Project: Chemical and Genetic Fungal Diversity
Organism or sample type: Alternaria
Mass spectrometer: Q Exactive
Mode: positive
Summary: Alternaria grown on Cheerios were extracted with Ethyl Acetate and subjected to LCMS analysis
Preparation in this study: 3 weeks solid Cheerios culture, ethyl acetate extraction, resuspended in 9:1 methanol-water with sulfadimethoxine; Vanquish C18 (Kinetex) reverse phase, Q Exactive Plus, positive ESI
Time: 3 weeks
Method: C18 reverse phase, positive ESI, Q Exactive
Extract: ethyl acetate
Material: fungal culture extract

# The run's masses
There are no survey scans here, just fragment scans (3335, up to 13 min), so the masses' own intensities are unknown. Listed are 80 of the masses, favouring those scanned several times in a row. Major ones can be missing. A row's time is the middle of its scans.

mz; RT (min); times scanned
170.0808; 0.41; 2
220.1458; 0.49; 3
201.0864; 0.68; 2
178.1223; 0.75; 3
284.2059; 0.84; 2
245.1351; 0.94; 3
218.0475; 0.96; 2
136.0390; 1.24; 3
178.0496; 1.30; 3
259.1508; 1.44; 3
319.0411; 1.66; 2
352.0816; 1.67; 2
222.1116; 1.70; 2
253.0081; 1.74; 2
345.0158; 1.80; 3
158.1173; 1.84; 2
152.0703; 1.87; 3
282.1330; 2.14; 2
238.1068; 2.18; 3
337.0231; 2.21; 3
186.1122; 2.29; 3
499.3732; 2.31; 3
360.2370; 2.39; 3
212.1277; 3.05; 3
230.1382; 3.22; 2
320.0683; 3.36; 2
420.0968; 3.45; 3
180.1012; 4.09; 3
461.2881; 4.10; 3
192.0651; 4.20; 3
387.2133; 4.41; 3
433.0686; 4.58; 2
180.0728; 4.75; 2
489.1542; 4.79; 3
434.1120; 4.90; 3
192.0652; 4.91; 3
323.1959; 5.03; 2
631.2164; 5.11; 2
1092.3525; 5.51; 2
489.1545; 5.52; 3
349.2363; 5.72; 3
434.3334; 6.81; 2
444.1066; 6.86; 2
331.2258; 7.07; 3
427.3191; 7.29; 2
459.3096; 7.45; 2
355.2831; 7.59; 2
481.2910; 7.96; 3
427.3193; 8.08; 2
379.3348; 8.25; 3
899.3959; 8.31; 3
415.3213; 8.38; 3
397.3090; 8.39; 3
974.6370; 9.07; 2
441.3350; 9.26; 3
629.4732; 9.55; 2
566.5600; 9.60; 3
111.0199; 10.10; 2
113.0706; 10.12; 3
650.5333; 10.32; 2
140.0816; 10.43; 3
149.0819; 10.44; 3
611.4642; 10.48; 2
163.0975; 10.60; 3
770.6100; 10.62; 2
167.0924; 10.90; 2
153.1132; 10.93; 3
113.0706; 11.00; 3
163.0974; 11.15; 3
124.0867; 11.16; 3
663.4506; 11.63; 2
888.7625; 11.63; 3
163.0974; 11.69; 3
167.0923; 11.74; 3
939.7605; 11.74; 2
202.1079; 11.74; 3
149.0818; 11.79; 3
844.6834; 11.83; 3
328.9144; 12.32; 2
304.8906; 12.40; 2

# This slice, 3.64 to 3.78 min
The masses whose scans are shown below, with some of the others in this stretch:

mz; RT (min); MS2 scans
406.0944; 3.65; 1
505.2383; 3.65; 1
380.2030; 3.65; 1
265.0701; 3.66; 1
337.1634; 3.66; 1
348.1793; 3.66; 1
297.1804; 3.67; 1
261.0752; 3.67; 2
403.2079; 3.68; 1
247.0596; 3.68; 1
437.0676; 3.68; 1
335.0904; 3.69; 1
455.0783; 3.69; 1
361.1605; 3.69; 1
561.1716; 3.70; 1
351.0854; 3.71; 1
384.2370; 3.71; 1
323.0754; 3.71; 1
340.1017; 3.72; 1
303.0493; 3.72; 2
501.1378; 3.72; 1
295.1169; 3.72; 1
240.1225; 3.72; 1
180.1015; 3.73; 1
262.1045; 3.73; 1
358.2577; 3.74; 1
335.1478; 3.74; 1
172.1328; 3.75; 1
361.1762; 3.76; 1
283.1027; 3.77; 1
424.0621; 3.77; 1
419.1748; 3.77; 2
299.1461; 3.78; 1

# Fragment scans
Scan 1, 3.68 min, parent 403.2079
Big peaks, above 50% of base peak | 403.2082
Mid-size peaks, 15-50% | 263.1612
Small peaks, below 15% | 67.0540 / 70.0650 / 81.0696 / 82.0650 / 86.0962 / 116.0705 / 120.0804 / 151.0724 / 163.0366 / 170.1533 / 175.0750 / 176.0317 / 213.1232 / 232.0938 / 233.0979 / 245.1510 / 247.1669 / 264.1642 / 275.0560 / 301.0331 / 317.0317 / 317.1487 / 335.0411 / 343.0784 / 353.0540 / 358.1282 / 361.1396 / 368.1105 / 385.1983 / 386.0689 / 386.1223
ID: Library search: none. Formula: undetermined. Mass differences fit H2O to 385.1983. Low-mass fragments fit 170.1533 C10H20NO+, 86.0962 C5H12N+, 70.0650 C4H8N+.

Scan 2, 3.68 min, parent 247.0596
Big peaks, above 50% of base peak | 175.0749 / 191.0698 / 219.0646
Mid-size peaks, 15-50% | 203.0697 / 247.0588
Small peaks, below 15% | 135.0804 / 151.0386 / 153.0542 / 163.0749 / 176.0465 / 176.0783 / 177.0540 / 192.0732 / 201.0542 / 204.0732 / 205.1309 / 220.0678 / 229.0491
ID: The ion is C13H11O5+. (p = 1.00).
Annotated peaks: 247.0588 precursor; 229.0491 C13H9O4+ loss of H2O; 219.0646 C12H11O4+ loss of CO; 203.0697 C12H11O3+ loss of CO2; 201.0542 C12H9O3+ loss of CH2O2; 191.0698 C11H11O3+ loss of C2O2; 177.0540 C10H9O3+ loss of C3H2O2; 175.0749 C11H11O2+ loss of C2O3; 163.0749 C10H11O2+ loss of C3O3; 151.0386 C8H7O3+ loss of C5H4O2

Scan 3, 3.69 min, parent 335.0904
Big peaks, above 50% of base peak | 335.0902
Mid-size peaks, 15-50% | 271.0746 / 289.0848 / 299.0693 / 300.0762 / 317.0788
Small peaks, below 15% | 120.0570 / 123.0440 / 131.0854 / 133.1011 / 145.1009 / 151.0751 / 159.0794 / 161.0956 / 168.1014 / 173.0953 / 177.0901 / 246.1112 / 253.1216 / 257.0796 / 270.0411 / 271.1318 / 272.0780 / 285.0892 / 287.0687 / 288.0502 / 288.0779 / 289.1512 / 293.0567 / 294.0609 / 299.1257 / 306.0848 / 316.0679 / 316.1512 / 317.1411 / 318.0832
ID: Ion C20H15O5+, likely [M+H]+ of C20H14O5; structure open.

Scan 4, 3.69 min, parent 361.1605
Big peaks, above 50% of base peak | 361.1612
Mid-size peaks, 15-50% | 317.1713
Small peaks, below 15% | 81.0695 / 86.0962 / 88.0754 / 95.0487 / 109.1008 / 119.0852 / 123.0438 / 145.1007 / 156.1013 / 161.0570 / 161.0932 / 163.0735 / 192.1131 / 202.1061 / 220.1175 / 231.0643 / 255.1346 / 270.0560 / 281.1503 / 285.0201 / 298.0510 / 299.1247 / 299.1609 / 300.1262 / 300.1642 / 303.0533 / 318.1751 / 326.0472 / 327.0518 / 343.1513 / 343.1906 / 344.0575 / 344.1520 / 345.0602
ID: Ion C18H26NaO6+, likely [M+Na]+ of C18H26O6; structure open. (p = 0.98).
Annotated peaks: 361.1612 precursor; 343.1513 C18H24NaO5+ loss of H2O; 317.1713 C17H26NaO4+ loss of CO2; 299.1609 C17H24NaO3+ loss of CH2O3; 299.1247 C16H20NaO4+ loss of C2H6O2; 281.1503 C17H22NaO2+ loss of CH4O4; 255.1346 C15H20NaO2+ loss of C3H6O4; 161.0932 C9H14NaO+; 161.0570 C8H10NaO2+; 123.0438 C7H7O2+

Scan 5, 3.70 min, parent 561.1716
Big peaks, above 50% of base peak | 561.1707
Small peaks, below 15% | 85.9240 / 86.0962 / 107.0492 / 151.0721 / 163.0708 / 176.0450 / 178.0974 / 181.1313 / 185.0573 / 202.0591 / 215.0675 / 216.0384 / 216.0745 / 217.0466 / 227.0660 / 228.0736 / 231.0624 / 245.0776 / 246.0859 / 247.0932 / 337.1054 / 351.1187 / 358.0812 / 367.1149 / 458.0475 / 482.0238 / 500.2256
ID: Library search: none. Formula: undetermined. Low-mass fragments fit 107.0492 C7H7O+, 86.0962 C5H12N+.

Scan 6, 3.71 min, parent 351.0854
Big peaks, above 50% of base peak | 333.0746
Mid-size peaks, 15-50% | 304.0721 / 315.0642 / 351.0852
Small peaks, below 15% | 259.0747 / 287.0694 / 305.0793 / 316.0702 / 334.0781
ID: The ion is C20H15O6+. (p = 1.00).
Annotated peaks: 351.0852 precursor; 333.0746 C20H13O5+ loss of H2O; 315.0642 C20H11O4+ loss of 2 H2O; 305.0793 C19H13O4+ loss of CH2O2; 304.0721 C19H12O4+•; 287.0694 C19H11O3+ loss of CH2O2 + H2O

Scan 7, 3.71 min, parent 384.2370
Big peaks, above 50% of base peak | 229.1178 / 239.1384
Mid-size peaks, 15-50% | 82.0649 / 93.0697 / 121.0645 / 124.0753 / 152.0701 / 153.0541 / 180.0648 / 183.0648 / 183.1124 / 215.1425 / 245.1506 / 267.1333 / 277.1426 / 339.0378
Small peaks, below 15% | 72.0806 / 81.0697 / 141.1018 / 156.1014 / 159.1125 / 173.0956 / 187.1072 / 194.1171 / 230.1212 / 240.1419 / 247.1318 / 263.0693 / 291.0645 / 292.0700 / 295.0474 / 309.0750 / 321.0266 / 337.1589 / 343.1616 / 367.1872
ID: The ion is C20H34NO6+. This scan alone may not settle the call.

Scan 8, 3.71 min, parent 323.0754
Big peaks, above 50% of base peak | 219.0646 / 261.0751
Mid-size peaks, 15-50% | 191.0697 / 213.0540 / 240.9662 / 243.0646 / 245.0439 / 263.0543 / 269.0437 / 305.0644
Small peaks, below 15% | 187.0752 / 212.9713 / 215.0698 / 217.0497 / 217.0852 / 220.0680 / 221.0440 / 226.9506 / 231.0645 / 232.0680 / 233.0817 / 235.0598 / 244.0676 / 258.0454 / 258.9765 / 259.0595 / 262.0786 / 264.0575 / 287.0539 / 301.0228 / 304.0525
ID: Ion C15H15O8+, likely [M+H]+ of C15H14O8; structure open. (p = 0.99).
Structure candidates for C15H14O8 [M+H]+, most likely first: COc1cc(O)c(C(=O)O)c(C2=CC(=O)OC2(C)CC(=O)O)c1: 0.32; COc1cc(O)c2c(c1)C1(CC(=O)O)OC(=O)CC1(C)OC2=O: 0.08; COc1cc(O)c2c(c1)C(=CC(=O)O)C(C)(CC(=O)O)OC2=O: 0.06; other: 0.54
Annotated peaks: 305.0644 C15H13O7+ loss of H2O; 287.0539 C15H11O6+ loss of 2 H2O; 269.0437 C15H9O5+ loss of 3 H2O; 263.0543 C13H11O6+ loss of C2H4O2; 261.0751 C14H13O5+ loss of CH2O3; 259.0595 C14H11O5+ loss of CH2O2 + H2O; 245.0439 C13H9O5+ loss of C2H6O3; 243.0646 C14H11O4+ loss of CH4O4; 235.0598 C12H11O5+ loss of C3H4O3; 231.0645 C13H11O4+ loss of C2H4O4; 219.0646 C12H11O4+ loss of C3H4O4; 217.0852 C13H13O3+ loss of C2H2O5; 217.0497 C12H9O4+ loss of C3H6O4; 215.0698 C13H11O3+ loss of C2H4O5; 213.0540 C13H9O3+ loss of C2H6O5; 191.0697 C11H11O3+ loss of C4H4O5

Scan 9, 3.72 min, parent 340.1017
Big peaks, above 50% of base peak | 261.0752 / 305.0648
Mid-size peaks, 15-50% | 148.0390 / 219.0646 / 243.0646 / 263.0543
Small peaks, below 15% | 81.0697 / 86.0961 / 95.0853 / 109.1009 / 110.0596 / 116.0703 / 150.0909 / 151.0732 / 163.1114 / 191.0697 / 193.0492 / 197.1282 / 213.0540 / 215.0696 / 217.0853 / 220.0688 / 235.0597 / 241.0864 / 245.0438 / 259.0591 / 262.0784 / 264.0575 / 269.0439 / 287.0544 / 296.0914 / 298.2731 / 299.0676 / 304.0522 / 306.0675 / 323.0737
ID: Elutes with scan 8, and together they fit one molecule, C15H14O8, as [M+H]+ there and [M+NH4]+ here. So this ion is probably C15H18NO8+.
Annotated peaks: 305.0648 C15H13O7+ loss of H2O + NH3; 287.0544 C15H11O6+ loss of 2 H2O + NH3; 269.0439 C15H9O5+; 263.0543 C13H11O6+ loss of C2H7NO2; 261.0752 C14H13O5+ loss of CH5NO3; 259.0591 C14H11O5+; 245.0438 C13H9O5+; 243.0646 C14H11O4+; 219.0646 C12H11O4+ loss of C3H7NO4; 217.0853 C13H13O3+ loss of C2H5NO5; 213.0540 C13H9O3+; 191.0697 C11H11O3+ loss of C4H7NO5; 150.0909 C9H12NO+ loss of C6H6O7

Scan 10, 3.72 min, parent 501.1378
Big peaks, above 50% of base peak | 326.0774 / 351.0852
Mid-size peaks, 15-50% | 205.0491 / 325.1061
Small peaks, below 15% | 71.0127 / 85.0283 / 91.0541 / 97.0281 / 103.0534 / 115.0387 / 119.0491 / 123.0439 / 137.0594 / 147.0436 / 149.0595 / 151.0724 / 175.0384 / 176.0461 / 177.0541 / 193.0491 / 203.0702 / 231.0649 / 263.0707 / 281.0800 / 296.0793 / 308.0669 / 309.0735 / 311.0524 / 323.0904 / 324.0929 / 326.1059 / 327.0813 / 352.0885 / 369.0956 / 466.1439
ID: Ion C25H25O11+, likely [M+H]+ of C25H24O11; structure open. (p = 0.75).
Annotated peaks: 369.0956 C20H17O7+ loss of C5H8O4; 351.0852 C20H15O6+ loss of C5H10O5; 326.0774 C18H14O6+•; 325.1061 C19H17O5+ loss of C6H8O6; 323.0904 C19H15O5+ loss of C6H10O6; 205.0491 C11H9O4+; 193.0491 C10H9O4+; 175.0384 C10H7O3+; 147.0436 C9H7O2+; 137.0594 C8H9O2+

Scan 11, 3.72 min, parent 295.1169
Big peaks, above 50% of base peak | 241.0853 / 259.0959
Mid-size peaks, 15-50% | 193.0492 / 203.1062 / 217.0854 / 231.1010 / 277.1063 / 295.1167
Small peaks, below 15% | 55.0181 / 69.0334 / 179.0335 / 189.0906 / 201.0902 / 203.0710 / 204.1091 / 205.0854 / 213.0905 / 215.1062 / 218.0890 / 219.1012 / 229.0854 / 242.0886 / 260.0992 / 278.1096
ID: The ion is C15H19O6+. (p = 1.00).
Annotated peaks: 295.1167 precursor; 277.1063 C15H17O5+ loss of H2O; 259.0959 C15H15O4+ loss of 2 H2O; 241.0853 C15H13O3+ loss of 3 H2O; 231.1010 C14H15O3+ loss of CH2O2 + H2O; 229.0854 C14H13O3+; 217.0854 C13H13O3+ loss of C2H6O3; 215.1062 C14H15O2+ loss of CH4O4; 213.0905 C14H13O2+; 205.0854 C12H13O3+ loss of C3H6O3; 203.1062 C13H15O2+ loss of C2H4O4; 193.0492 C10H9O4+ loss of C5H10O2; 189.0906 C12H13O2+ loss of C3H6O4; 69.0334 C4H5O+; 55.0181 C3H3O+

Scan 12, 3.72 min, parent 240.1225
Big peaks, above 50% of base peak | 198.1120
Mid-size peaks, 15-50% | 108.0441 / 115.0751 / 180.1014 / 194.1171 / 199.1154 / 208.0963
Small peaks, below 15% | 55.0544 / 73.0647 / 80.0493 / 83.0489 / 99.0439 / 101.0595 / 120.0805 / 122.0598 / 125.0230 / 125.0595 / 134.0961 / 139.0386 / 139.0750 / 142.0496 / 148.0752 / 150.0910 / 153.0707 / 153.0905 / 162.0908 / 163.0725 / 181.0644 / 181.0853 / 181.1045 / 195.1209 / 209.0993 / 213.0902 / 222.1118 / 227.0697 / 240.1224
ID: Ion C12H18NO4+, likely [M+H]+ of C12H17NO4; structure open. (p = 0.97).
Annotated peaks: 240.1224 precursor; 222.1118 C12H16NO3+ loss of H2O; 208.0963 C11H14NO3+ loss of CH4O; 198.1120 C10H16NO3+ loss of C2H2O; 194.1171 C11H16NO2+ loss of CH2O2; 181.0853 C10H13O3+ loss of C2H5NO; 180.1014 C10H14NO2+ loss of C2H4O2; 162.0908 C10H12NO+ loss of C2H6O3; 153.0905 C9H13O2+ loss of C3H5NO2; 150.0910 C9H12NO+ loss of C3H6O3; 142.0496 C6H8NO3+ loss of C6H10O; 139.0386 C7H7O3+ loss of C5H11NO; 125.0230 C6H5O3+ loss of C6H13NO; 122.0598 C7H8NO+ loss of C5H10O3; 120.0805 C8H10N+ loss of C4H8O4; 115.0751 C6H11O2+ loss of C6H7NO2; 108.0441 C6H6NO+ loss of C6H12O3; 101.0595 C5H9O2+ loss of C7H9NO2; 99.0439 C5H7O2+ loss of C7H11NO2; 80.0493 C5H6N+ loss of C7H12O4; 73.0647 C4H9O+ loss of C8H9NO3; 55.0544 C4H7+ loss of C8H11NO4

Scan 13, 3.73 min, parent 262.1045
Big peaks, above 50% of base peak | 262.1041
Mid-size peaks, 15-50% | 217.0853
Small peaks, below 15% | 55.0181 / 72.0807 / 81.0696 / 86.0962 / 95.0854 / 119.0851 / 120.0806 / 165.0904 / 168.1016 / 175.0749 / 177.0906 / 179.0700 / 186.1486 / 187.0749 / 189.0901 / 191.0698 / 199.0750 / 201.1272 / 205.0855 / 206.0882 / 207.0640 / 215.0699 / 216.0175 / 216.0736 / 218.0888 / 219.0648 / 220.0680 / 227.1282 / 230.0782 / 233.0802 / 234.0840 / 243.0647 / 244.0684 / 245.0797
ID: Comes out with scan 12, and the two masses fit one molecule, C12H17NO4, as [M+H]+ there and [M+Na]+ here. That would make the ion C12H17NNaO4+.

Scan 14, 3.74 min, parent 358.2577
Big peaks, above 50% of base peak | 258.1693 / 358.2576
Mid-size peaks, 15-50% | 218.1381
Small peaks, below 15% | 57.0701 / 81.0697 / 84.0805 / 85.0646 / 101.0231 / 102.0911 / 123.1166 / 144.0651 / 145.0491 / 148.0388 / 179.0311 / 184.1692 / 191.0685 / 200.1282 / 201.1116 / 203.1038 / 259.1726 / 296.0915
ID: Ion C19H36NO5+, likely [M+H]+ of C19H35NO5; structure open. (p = 0.98).
Structure candidates for C19H35NO5 [M+H]+, most likely first: CCCCOC(=O)CCC(=O)OCCN1C(C)(C)CC(O)CC1(C)C (in silico): 0.20; CC(C)COC(=O)CCC(=O)OCCN1C(C)(C)CC(O)CC1(C)C (in silico): 0.03; other: 0.77
Annotated peaks: 358.2576 precursor; 258.1693 C13H24NO4+ loss of C6H12O; 218.1381 C10H20NO4+ loss of C9H16O; 201.1116 C10H17O4+ loss of C9H19NO; 184.1692 C11H22NO+ loss of C8H14O4; 148.0388 C8H6NO2+; 145.0491 C6H9O4+; 123.1166 C9H15+; 102.0911 C5H12NO+; 101.0231 C4H5O3+; 85.0646 C5H9O+; 84.0805 C5H10N+

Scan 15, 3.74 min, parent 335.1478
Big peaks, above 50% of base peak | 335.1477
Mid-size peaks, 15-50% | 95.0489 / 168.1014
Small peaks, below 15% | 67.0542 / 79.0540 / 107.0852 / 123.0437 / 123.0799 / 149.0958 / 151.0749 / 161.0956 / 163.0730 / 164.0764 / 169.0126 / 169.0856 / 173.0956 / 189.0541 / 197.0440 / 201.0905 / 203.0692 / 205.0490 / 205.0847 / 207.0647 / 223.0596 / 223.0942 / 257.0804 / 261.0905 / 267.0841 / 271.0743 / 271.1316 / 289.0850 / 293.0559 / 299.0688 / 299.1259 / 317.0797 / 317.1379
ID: Ion C18H23O6+, likely [M+H]+ of C18H22O6; structure open. (p = 0.76).
Annotated peaks: 335.1477 precursor; 317.1379 C18H21O5+ loss of H2O; 271.1316 C17H19O3+ loss of CH2O2 + H2O; 257.0804 C15H13O4+; 223.0596 C11H11O5+ loss of C7H12O; 207.0647 C11H11O4+ loss of C7H12O2; 205.0847 C12H13O3+ loss of C6H10O3; 205.0490 C11H9O4+ loss of C7H14O2; 203.0692 C12H11O3+ loss of C6H12O3; 201.0905 C13H13O2+ loss of C5H10O4; 197.0440 C9H9O5+ loss of C9H14O; 189.0541 C11H9O3+ loss of C7H14O3; 173.0956 C12H13O+ loss of C6H10O5; 169.0856 C9H13O3+ loss of C9H10O3; 161.0956 C11H13O+ loss of C7H10O5; 151.0749 C9H11O2+ loss of C9H12O4; 149.0958 C10H13O+ loss of C8H10O5; 123.0799 C8H11O+; 123.0437 C7H7O2+; 107.0852 C8H11+; 95.0489 C6H7O+; 79.0540 C6H7+; 67.0542 C5H7+

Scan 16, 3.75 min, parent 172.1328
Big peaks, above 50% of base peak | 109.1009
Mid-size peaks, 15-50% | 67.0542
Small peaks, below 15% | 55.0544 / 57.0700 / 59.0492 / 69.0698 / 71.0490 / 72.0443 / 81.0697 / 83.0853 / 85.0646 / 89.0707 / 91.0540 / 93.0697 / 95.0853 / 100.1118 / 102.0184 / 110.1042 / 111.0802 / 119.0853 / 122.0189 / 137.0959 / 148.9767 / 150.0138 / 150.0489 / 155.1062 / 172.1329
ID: Ion C9H18NO2+, likely [M+NH4]+ of C9H14O2; structure open. (p = 0.94).
Annotated peaks: 172.1329 precursor; 155.1062 C9H15O2+ loss of NH3; 137.0959 C9H13O+ loss of H2O + NH3; 119.0853 C9H11+ loss of 2 H2O + NH3; 109.1009 C8H13+ loss of CH5NO2; 95.0853 C7H11+ loss of C2H7NO2; 83.0853 C6H11+ loss of C3H7NO2; 81.0697 C6H9+ loss of C3H9NO2; 67.0542 C5H7+ loss of C4H11NO2

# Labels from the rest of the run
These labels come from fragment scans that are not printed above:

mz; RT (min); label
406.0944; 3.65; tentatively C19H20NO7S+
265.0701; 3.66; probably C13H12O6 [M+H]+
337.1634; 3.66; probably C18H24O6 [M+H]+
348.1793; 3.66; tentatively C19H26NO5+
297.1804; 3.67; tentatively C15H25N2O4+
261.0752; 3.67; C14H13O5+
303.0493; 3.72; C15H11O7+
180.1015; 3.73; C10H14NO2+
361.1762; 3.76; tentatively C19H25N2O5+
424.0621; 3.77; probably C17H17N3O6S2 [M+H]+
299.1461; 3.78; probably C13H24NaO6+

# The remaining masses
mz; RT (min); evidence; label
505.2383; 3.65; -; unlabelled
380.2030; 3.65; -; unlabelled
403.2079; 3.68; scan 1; unlabelled
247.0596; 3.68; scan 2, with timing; probably [M+H-H2O]+ of the molecule that gives 265.0701 (C13H12O6)
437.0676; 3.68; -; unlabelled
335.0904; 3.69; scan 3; probably C20H14O5 [M+H]+
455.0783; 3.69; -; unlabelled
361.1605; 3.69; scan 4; probably C18H26O6 [M+Na]+
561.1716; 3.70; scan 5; unlabelled
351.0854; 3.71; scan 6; C20H15O6+
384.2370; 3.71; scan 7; probably C20H34NO6+
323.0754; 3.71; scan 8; probably C15H14O8 [M+H]+
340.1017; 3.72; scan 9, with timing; probably [M+NH4]+ of the molecule that gives 323.0754 (C15H14O8)
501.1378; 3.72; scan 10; probably C25H24O11 [M+H]+
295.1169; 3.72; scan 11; C15H19O6+
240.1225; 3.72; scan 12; probably C12H17NO4 [M+H]+
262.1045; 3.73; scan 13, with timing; probably [M+Na]+ of the molecule that gives 240.1225 (C12H17NO4)
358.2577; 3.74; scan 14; probably C19H35NO5 [M+H]+
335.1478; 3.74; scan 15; probably C18H22O6 [M+H]+
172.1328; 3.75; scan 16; probably C9H14O2 [M+NH4]+
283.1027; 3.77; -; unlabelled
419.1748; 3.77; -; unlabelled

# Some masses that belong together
- At 3.66 min, 2 masses probably come from one molecule, C13H12O6: 265.0701 [M+H]+ and 247.0596 [M+H-H2O]+.
- At 3.71 min, 2 masses probably come from one molecule, C15H14O8: 323.0754 [M+H]+ and 340.1017 [M+NH4]+.
- At 3.72 min, 2 masses probably come from one molecule, C12H17NO4: 240.1225 [M+H]+ and 262.1045 [M+Na]+.